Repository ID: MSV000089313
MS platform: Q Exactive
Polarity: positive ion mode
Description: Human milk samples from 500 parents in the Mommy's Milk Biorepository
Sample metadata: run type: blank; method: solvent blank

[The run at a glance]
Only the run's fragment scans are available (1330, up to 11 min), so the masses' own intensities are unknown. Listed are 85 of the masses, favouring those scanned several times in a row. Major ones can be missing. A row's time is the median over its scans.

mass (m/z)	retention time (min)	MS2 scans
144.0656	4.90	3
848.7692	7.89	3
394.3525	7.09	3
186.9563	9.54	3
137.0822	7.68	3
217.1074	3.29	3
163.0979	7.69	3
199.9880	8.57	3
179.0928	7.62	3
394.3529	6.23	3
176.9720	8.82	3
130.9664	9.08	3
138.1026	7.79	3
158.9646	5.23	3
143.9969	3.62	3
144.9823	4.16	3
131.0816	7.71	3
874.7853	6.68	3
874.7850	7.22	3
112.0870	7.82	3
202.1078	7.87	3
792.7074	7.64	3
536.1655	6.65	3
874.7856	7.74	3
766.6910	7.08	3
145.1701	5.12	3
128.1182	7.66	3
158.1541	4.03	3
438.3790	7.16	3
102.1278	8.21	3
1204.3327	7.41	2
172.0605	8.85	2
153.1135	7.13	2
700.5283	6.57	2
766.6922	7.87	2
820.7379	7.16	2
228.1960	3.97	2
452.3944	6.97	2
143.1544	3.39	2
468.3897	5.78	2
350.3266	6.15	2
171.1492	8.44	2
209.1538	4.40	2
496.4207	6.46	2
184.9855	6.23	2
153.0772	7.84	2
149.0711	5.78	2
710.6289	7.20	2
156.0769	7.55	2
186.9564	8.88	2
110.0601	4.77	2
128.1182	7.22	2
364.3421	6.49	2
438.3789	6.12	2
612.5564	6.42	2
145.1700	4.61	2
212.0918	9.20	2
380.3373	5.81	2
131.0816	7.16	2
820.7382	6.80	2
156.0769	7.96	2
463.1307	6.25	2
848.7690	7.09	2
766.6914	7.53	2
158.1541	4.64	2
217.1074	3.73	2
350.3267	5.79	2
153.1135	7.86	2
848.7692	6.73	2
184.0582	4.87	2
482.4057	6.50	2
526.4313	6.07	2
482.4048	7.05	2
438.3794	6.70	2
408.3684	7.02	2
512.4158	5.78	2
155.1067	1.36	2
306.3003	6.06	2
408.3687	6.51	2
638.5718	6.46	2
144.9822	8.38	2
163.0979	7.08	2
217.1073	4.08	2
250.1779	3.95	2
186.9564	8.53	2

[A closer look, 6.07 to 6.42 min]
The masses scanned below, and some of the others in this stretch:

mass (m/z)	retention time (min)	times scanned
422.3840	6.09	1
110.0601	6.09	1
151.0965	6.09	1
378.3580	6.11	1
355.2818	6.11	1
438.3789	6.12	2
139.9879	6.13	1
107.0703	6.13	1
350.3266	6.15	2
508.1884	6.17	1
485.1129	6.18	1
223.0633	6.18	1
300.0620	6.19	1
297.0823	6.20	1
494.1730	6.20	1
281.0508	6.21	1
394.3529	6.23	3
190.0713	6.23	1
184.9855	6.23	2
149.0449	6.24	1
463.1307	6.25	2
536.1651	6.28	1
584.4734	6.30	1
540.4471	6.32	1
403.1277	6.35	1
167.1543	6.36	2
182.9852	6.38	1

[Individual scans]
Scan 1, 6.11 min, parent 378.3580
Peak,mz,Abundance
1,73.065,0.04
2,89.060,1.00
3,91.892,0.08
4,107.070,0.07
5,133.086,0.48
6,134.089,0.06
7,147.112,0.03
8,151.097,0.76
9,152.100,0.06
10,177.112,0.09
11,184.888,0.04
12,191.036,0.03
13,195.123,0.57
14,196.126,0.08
Ion formula probably C21H48NO4+.
Assigned peaks: m/z 151.097 C6H15O4+ | m/z 107.070 C4H11O3+ | m/z 73.065 C4H9O+
Possible structures for C21H44O4 [M+NH4]+ (probability): 2-[2-(2-pentadecoxyethoxy)ethoxy]ethanol, CCCCCCCCCCCCCCCOCCOCCOCCO 0.47 | not listed 0.53

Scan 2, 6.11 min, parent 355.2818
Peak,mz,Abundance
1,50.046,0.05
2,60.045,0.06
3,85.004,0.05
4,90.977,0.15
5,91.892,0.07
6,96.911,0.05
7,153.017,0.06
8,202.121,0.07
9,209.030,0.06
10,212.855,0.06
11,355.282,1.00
Ion formula probably C21H39O4+. This scan alone may not settle the call.

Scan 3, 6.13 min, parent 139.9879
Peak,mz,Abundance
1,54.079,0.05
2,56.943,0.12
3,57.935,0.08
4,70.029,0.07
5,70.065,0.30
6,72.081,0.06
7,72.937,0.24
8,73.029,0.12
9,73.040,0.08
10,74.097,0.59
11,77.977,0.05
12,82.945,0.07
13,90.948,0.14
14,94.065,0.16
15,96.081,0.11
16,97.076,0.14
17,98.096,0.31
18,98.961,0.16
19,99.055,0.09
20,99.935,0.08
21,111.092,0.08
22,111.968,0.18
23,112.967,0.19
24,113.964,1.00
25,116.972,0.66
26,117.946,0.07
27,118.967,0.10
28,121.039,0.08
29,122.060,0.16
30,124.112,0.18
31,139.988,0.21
Likely inorganic or metal-containing ion. This scan alone may not settle the call.

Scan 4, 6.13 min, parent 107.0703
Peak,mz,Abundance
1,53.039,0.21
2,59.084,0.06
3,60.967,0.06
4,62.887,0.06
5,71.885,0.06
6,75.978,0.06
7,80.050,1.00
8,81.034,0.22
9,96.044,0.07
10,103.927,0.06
Ion C4H11O3+, likely [M+H]+ of C4H10O3; structure open. Much of the strong signal is not assigned to this ion.

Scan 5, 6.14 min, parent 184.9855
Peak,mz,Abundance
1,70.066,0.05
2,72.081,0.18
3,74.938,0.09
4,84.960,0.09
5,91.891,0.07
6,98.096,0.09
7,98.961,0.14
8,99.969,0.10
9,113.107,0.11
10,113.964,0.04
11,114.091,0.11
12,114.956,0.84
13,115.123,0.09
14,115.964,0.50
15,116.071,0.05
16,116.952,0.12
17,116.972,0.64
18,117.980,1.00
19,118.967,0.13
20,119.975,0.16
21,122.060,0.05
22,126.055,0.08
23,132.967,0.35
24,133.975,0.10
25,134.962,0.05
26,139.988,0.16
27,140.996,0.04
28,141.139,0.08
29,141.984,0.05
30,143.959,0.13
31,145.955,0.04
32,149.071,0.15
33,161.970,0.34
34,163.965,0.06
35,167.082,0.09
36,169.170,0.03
Likely inorganic or metal-containing ion. This scan alone may not settle the call.

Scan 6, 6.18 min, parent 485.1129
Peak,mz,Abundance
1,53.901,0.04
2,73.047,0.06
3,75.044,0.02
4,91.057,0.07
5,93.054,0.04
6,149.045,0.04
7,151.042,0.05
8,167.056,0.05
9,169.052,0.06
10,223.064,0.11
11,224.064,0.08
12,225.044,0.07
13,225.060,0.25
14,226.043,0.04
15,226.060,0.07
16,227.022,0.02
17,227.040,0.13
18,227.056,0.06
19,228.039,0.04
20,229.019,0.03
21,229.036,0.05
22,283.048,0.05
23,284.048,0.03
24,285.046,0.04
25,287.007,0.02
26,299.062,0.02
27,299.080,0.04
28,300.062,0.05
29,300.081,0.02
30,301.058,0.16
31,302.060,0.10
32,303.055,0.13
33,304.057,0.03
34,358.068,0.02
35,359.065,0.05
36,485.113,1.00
Likely siloxane background ion.

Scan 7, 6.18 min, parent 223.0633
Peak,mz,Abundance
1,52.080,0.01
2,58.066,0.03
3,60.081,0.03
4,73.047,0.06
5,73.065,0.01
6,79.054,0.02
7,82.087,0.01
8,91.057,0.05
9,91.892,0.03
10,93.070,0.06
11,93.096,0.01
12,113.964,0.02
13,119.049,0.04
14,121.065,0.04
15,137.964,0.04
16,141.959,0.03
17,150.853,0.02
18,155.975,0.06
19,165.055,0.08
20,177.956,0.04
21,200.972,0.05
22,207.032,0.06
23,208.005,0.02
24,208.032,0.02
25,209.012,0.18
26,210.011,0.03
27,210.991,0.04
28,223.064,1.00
Fragments with one fitting formula: 93.070 C7H9+, 79.054 C6H7+, 73.065 C4H9O+, 58.066 C3H8N+.

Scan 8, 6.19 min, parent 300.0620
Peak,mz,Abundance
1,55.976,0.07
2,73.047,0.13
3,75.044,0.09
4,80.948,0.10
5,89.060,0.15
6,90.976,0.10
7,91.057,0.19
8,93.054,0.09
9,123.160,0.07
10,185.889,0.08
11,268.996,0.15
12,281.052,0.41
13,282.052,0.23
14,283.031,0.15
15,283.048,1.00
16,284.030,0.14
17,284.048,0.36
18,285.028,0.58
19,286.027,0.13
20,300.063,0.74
Losses from the precursor: H2O to 282.052. Fragments with one fitting formula: 93.054 C3H9O3+, 89.060 C4H9O2+, 75.044 C3H7O2+.

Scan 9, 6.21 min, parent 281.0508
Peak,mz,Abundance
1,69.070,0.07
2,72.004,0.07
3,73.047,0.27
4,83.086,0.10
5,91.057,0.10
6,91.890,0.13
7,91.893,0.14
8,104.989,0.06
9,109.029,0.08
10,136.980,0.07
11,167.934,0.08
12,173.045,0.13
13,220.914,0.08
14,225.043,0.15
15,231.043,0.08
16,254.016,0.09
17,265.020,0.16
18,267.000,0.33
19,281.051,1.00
Likely siloxane background ion. This scan alone may not settle the call.

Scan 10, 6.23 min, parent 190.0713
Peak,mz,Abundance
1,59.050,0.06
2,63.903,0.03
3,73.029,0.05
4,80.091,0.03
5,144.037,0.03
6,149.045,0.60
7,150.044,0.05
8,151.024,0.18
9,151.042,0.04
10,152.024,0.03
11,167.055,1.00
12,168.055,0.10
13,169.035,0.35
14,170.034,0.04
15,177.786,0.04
Likely siloxane background ion.

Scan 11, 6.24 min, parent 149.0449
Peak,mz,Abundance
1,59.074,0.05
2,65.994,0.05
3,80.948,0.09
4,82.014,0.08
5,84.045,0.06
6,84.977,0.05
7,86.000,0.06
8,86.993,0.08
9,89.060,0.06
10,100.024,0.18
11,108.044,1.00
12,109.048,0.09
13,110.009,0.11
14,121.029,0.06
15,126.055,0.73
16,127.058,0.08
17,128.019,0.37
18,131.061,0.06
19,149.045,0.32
Fragments with one fitting formula: 89.060 C4H9O2+, 84.045 C4H6NO+.

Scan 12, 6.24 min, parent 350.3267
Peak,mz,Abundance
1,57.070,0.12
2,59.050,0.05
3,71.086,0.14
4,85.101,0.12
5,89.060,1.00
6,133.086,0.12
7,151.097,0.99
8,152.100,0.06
Tentatively 2-[2-(2-tridecoxyethoxy)ethoxy]ethanol, CCCCCCCCCCCCCOCCOCCOCCO or a related isomer (C19H40O4, [M+NH4]+). Likely class: Organooxygen compounds.
Assigned peaks: m/z 151.097 C6H15O4+ | m/z 85.101 C6H13+ | m/z 71.086 C5H11+ | m/z 59.050 C3H7O+ | m/z 57.070 C4H9+

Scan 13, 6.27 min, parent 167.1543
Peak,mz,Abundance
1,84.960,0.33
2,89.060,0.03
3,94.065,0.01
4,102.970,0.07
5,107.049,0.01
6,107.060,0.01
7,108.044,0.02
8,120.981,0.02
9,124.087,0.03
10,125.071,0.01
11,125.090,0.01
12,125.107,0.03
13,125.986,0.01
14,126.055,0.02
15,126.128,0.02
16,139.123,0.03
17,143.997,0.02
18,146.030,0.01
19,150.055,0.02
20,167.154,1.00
Ion formula probably C10H19N2+. Possibly formed in the source.

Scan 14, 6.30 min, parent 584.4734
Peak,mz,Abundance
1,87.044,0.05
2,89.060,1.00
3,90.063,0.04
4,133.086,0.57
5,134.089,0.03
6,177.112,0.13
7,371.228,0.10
Tentatively CCCCCCCCCCCCCCOCCOCCOCCOCCOCCOCCOCCOCCO or a related isomer (C30H62O9, [M+NH4]+). Likely class: Organooxygen compounds.
Assigned peaks: m/z 371.228 C16H35O9+ | m/z 177.112 C8H17O4+ | m/z 133.086 C6H13O3+ | m/z 89.060 C4H9O2+ | m/z 87.044 C4H7O2+

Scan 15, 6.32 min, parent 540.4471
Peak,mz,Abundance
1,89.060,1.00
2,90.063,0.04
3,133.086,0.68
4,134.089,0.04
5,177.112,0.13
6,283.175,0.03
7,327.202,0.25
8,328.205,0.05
Tentatively CCCCCCCCCCCCCCOCCOCCOCCOCCOCCOCCOCCO or a related isomer (C28H58O8, [M+NH4]+). Likely class: Organooxygen compounds.
Assigned peaks: m/z 327.202 C14H31O8+

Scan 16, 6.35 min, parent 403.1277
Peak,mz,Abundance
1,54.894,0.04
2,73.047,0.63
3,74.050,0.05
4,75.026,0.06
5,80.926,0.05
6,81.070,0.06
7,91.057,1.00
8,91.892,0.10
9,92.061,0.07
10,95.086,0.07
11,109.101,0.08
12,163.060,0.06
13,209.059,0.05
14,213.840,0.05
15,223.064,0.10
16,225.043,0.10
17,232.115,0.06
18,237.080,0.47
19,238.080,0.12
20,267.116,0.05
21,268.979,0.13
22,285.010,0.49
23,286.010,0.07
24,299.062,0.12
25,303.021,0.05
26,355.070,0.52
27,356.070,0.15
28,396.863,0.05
Likely siloxane background ion.

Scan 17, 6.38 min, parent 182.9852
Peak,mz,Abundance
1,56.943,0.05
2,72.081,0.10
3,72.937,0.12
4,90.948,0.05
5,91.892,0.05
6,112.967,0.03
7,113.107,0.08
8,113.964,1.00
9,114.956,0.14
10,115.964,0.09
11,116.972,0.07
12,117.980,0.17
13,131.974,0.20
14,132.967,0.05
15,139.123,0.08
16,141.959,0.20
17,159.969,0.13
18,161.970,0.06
Likely inorganic or metal-containing ion.

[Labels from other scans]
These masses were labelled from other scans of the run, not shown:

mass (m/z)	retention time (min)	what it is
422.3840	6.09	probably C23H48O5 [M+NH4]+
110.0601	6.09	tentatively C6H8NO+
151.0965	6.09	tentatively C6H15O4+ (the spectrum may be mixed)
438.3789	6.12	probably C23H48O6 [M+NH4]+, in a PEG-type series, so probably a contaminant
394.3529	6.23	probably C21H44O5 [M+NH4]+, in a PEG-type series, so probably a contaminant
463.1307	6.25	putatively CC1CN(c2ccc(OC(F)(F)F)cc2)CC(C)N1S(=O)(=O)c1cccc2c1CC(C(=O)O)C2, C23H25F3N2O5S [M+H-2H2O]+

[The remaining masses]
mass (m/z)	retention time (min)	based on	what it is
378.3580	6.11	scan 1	tentatively C21H48NO4+
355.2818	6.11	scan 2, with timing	tentatively C21H39O4+, though it may just be [M+Na]+ of the molecule that gives 350.3266 (tentatively 2-[2-(2-tridecoxyethoxy)ethoxy]ethanol or an isomer), usually a lab contaminant
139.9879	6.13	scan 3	probably an inorganic or metal-containing ion
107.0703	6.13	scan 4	probably C4H10O3 [M+H]+ (the spectrum may be mixed)
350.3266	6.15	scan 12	tentatively 2-[2-(2-tridecoxyethoxy)ethoxy]ethanol or an isomer, C19H40O4 [M+NH4]+, usually a lab contaminant
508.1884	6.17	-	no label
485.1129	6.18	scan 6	probably a siloxane background ion
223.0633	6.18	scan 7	no label
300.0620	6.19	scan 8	no label
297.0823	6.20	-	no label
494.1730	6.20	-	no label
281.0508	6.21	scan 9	probably a siloxane background ion
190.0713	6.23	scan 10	probably a siloxane background ion
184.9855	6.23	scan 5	probably an inorganic or metal-containing ion
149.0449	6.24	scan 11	no label
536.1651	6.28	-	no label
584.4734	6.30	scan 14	tentatively CCCCCCCCCCCCCCOCCOCCOCCOCCOCCOCCOCCOCCO or an isomer, C30H62O9 [M+NH4]+, usually a lab contaminant
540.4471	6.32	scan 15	tentatively CCCCCCCCCCCCCCOCCOCCOCCOCCOCCOCCOCCO or an isomer, C28H58O8 [M+NH4]+, usually a lab contaminant
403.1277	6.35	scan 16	probably a siloxane background ion
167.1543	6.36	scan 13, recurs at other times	tentatively C10H19N2+ (perhaps background, or a peak's tail)
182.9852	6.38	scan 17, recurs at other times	probably an inorganic or metal-containing ion (perhaps background, or a peak's tail)